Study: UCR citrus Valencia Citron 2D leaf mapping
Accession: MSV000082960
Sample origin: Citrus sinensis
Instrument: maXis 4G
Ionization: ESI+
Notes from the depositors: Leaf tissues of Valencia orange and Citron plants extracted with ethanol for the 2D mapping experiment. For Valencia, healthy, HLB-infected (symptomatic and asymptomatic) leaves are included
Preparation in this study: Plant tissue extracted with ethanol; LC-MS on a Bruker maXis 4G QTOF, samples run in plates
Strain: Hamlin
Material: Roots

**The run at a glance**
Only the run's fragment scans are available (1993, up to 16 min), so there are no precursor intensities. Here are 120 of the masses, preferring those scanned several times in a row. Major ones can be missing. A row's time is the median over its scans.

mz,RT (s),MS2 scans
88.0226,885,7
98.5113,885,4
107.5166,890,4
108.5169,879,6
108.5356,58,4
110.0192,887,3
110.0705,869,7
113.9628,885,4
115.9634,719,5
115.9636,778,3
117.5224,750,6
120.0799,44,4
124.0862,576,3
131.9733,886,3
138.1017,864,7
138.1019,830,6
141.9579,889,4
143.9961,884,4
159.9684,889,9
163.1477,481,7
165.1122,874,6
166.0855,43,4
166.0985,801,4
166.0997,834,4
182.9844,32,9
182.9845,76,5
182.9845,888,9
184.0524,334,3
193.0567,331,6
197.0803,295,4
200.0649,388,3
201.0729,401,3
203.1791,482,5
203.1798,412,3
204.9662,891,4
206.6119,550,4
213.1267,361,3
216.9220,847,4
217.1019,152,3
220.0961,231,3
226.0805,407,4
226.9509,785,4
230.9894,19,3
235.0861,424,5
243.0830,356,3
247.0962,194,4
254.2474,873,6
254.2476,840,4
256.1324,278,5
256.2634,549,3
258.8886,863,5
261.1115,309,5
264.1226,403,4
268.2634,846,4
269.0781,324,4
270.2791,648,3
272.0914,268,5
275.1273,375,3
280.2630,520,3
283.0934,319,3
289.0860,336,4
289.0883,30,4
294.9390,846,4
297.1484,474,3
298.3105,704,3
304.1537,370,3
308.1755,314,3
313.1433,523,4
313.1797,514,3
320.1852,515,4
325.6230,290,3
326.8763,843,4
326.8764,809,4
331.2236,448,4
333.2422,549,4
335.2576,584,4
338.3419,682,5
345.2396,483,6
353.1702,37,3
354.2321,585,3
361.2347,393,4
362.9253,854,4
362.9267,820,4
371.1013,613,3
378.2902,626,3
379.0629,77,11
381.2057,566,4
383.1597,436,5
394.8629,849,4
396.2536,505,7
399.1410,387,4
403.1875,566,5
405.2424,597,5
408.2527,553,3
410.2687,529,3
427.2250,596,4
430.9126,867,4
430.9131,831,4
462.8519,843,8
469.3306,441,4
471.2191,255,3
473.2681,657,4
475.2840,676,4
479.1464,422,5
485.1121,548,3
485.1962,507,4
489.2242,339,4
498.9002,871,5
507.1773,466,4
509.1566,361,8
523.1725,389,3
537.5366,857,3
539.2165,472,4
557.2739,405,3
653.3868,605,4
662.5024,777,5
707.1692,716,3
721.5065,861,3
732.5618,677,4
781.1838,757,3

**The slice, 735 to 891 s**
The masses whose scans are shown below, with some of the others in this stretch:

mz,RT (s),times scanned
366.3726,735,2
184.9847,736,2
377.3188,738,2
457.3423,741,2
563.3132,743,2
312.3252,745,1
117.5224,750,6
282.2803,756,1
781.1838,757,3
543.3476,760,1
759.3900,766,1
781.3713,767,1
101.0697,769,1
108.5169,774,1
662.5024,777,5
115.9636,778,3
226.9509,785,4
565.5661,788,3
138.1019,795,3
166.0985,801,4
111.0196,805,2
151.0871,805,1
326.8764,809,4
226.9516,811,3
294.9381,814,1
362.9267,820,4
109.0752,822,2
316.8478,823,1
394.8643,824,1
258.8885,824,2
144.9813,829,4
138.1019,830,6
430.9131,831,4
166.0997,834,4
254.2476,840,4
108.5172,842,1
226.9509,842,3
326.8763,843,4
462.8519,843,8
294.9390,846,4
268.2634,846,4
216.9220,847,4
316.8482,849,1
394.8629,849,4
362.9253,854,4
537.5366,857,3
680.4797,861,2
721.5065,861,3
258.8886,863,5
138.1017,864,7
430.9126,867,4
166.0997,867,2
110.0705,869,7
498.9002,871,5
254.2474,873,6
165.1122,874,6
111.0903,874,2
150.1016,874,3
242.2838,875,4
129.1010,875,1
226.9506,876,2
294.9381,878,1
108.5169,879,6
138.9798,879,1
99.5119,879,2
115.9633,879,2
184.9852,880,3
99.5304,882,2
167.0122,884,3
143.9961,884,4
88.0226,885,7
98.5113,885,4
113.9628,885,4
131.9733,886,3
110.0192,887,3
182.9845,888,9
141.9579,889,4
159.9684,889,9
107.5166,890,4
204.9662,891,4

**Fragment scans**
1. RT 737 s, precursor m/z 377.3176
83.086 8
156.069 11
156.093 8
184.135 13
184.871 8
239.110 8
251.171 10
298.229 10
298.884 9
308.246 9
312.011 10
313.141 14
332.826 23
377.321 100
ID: Ion formula probably C28H41+. A better scan would help confirm this.

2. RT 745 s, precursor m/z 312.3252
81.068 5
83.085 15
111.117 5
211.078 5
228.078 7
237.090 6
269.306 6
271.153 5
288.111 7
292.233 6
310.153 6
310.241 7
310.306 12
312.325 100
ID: Small ions: 111.117 C8H15+, 83.085 C6H11+.

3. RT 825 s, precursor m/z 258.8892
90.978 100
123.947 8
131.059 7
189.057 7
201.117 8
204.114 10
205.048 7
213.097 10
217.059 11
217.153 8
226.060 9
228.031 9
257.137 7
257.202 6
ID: Likely inorganic or metal-containing ion. A better scan would help confirm this. Estimated probability 0.78.

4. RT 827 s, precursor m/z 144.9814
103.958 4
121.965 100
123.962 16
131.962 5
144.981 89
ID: Likely inorganic or metal-containing ion. Estimated probability 0.80.

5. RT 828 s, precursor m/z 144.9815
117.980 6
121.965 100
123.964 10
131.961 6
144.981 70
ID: Likely inorganic or metal-containing ion. Estimated probability 0.80.

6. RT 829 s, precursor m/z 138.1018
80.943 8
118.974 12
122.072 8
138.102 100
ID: Ion formula probably C7H12N3+. A better scan would help confirm this.

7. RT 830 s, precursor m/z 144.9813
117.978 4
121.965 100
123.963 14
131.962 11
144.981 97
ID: Likely inorganic or metal-containing ion. Estimated probability 0.80.

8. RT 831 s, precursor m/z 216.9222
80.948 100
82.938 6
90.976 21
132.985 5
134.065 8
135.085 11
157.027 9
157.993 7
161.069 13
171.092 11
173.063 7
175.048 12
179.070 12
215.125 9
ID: Ion formula probably C5H4Cl3O3+. A better scan would help confirm this. Some main peaks are unassigned, so the spectrum may be mixed.

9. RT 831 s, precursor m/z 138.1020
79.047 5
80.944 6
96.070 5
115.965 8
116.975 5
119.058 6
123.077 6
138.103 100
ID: Ion formula probably C7H12N3+. A better scan would help confirm this.

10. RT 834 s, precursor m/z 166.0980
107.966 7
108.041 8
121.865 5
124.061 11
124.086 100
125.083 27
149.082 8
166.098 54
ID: C8H12N3O+; most likely C8H11N3O as [M+H]+. No structure assigned. Estimated probability 0.80.
Possible structures for C8H11N3O [M+H]+ (probability): N-(2,4-diaminophenyl)acetamide, CC(=O)Nc1ccc(N)cc1N (0.06); CC(=O)Nc1ccc(C)c(N)n1 (in silico) (0.05); CC(=O)Nc1nc(N)ccc1C (in silico) (0.04); CC(=O)Nc1cc(C)cc(N)n1 (in silico) (0.04); other (0.81)
Fragment ions: 124.086 = C6H10N3+ (C2H2O lost); 166.098 = C8H12N3O+ precursor

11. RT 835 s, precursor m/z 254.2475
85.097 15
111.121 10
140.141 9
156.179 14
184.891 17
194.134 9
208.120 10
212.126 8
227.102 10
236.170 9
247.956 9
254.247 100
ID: Ion formula probably C16H32NO+. A better scan would help confirm this.

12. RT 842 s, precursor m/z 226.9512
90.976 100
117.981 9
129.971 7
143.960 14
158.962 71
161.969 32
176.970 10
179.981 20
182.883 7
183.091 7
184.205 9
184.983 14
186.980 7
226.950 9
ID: Likely salt cluster ion. Estimated probability 0.80.

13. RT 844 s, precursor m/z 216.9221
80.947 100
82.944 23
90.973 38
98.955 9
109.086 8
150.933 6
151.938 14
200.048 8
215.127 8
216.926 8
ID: Probably not a sample metabolite as such: salt cluster ion, C2O2ClF3Na3+. Estimated probability 0.97.

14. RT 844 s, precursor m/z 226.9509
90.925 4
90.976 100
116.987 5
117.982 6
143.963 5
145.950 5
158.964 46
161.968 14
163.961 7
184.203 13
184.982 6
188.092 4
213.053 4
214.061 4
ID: Likely salt cluster ion. Estimated probability 0.80.

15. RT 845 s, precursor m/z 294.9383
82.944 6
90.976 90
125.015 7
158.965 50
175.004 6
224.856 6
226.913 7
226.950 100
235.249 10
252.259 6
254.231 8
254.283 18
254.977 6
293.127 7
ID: Likely salt cluster ion. Estimated probability 0.80.

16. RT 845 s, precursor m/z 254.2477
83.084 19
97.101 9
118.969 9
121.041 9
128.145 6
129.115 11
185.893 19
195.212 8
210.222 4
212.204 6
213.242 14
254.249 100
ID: Ion formula probably C16H32NO+.

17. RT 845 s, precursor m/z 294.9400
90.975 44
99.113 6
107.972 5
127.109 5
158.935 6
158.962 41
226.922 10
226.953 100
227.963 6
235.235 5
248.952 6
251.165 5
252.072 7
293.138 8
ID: Likely salt cluster ion. Estimated probability 0.80.

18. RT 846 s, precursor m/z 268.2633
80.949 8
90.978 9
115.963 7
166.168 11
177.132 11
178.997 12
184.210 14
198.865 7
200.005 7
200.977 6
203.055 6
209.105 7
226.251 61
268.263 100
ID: The ion is C17H34NO+. A better scan would help confirm this.

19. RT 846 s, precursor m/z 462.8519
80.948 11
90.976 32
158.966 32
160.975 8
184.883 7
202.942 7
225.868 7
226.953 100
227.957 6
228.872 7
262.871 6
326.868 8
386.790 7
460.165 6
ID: Likely inorganic or metal-containing ion. A better scan would help confirm this. Estimated probability 0.77.

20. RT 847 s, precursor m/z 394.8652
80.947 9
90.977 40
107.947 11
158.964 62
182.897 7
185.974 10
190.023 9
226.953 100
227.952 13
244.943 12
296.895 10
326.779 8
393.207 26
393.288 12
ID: Likely inorganic or metal-containing ion. Estimated probability 0.80.

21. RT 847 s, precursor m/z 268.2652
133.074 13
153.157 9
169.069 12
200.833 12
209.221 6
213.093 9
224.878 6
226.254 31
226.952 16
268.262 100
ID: The ion is C17H34NO+. A better scan would help confirm this.

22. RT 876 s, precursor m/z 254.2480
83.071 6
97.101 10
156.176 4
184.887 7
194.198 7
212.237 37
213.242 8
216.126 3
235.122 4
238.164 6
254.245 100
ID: C16H32NO+; most likely C16H31NO as [M+H]+. No structure assigned. Estimated probability 0.71.
Possible structures for C16H31NO [M+H]+ (probability): N-[(Z)-tetradec-7-enyl]acetamide, CCCCCCC=CCCCCCCNC(C)=O (0.27); other (0.73)
Fragment ions: 97.101 = C7H13+; 212.237 = C14H30N+ (C2H2O lost); 254.245 = C16H32NO+ precursor

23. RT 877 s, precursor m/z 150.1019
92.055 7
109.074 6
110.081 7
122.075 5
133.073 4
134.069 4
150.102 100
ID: The ion is C8H12N3+. A better scan would help confirm this.

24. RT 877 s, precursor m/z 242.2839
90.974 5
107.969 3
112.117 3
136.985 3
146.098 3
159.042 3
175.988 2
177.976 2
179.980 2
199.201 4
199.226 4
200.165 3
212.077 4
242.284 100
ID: Ion formula probably C16H36N+.

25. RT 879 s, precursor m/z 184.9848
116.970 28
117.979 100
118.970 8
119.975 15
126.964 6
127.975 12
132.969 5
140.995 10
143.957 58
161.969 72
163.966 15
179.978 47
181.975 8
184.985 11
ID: Likely inorganic or metal-containing ion. Estimated probability 0.80.

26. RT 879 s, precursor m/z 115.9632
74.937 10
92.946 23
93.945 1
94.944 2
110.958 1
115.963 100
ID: Likely inorganic or metal-containing ion. Estimated probability 0.80.

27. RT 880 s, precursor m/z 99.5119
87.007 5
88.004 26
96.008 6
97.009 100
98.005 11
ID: Unknown.

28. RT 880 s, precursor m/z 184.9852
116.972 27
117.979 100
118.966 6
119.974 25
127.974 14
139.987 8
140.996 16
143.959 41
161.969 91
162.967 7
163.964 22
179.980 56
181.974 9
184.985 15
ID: Likely inorganic or metal-containing ion. Estimated probability 0.80.

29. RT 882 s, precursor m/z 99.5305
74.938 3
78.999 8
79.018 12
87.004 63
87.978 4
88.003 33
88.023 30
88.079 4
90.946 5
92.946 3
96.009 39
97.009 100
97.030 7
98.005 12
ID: Not annotated.

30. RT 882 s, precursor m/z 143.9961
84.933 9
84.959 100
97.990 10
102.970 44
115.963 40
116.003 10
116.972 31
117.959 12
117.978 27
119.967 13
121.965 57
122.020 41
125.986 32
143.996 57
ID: Likely inorganic or metal-containing ion. A better scan would help confirm this. Estimated probability 0.78.

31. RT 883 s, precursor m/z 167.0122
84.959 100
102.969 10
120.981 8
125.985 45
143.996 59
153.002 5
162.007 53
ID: Likely inorganic or metal-containing ion. Estimated probability 0.80.

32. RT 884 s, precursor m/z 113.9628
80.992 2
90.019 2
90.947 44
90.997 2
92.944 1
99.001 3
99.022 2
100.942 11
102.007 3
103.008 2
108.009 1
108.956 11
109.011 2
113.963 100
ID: Likely inorganic or metal-containing ion. A better scan would help confirm this. Estimated probability 0.78.

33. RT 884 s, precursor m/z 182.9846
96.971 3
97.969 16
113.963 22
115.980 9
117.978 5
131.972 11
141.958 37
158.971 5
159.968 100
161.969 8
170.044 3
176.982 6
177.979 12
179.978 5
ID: Likely inorganic or metal-containing ion. Estimated probability 0.80.

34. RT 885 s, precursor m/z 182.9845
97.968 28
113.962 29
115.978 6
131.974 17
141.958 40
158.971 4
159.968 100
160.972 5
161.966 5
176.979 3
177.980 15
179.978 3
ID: Likely inorganic or metal-containing ion. Estimated probability 0.80.

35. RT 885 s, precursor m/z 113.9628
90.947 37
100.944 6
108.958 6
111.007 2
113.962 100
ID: Probably not a sample metabolite as such: iron adduct ion, FeC2H4NO+. A better scan would help confirm this. Estimated probability 0.94.

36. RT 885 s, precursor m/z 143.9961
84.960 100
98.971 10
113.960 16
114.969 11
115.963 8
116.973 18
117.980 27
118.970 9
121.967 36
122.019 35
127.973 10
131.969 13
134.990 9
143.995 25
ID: Likely inorganic or metal-containing ion. Estimated probability 0.80.

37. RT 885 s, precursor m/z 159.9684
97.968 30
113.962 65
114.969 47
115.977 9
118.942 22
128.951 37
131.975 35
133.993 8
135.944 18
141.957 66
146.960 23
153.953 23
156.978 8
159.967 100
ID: Likely inorganic or metal-containing ion. Estimated probability 0.80.

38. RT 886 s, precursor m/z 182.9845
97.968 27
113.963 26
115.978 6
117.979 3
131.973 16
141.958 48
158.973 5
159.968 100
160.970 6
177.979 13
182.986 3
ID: Likely inorganic or metal-containing ion. Estimated probability 0.80.

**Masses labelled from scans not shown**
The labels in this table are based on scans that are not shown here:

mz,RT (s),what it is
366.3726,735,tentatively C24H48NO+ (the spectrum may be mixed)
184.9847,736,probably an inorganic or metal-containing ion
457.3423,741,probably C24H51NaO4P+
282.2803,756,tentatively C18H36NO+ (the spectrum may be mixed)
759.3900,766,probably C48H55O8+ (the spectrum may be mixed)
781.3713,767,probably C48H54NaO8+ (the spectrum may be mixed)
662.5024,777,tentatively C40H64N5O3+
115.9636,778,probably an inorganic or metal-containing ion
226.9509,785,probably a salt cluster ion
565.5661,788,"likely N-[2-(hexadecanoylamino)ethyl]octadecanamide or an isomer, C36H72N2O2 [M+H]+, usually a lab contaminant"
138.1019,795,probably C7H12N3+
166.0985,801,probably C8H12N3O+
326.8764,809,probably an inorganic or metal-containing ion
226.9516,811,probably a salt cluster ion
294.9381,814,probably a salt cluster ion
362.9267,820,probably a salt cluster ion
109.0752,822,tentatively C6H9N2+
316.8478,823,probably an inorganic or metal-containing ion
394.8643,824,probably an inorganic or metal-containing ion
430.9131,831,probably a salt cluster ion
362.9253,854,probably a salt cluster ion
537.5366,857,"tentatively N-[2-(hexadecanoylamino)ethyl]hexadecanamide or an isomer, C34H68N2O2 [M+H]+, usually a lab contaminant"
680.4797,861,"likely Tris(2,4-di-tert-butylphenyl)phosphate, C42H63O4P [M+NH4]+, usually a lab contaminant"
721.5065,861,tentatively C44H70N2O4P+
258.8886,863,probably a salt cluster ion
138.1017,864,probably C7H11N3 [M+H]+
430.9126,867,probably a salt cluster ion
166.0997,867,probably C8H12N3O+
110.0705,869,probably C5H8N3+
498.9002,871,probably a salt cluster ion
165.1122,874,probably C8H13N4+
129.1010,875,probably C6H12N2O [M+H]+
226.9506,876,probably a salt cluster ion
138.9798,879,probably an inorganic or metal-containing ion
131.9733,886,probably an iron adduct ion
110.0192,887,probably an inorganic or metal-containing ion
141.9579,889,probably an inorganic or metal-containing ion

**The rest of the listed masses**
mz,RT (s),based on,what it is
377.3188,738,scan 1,tentatively C28H41+
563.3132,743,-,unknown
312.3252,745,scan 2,unknown
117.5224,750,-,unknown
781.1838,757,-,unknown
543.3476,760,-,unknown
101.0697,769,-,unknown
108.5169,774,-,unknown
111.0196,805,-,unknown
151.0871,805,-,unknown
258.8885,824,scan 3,probably an inorganic or metal-containing ion
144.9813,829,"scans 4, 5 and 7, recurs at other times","probably an inorganic or metal-containing ion (perhaps background, or a peak's tail)"
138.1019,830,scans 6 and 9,tentatively C7H12N3+
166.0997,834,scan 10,probably C8H11N3O [M+H]+
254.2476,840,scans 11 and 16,tentatively C16H32NO+
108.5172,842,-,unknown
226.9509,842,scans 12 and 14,probably a salt cluster ion
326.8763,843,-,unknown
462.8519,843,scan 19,probably an inorganic or metal-containing ion
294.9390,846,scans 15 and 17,probably a salt cluster ion
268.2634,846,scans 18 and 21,probably C17H34NO+
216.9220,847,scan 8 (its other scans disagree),tentatively C5H4Cl3O3+ (the spectrum may be mixed)
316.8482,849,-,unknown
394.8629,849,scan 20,probably an inorganic or metal-containing ion
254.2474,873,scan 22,probably C16H31NO [M+H]+
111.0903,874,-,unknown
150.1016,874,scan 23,probably C8H12N3+
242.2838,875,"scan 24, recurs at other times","tentatively C16H36N+ (perhaps background, or a peak's tail)"
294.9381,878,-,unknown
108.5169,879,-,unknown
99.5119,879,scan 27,unknown
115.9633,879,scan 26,probably an inorganic or metal-containing ion
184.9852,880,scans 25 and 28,probably an inorganic or metal-containing ion
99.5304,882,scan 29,unknown
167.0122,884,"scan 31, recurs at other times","probably an inorganic or metal-containing ion (perhaps background, or a peak's tail)"
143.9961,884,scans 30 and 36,probably an inorganic or metal-containing ion
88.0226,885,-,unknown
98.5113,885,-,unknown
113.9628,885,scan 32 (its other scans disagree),probably an inorganic or metal-containing ion
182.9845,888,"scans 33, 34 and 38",probably an inorganic or metal-containing ion
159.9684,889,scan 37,probably an inorganic or metal-containing ion
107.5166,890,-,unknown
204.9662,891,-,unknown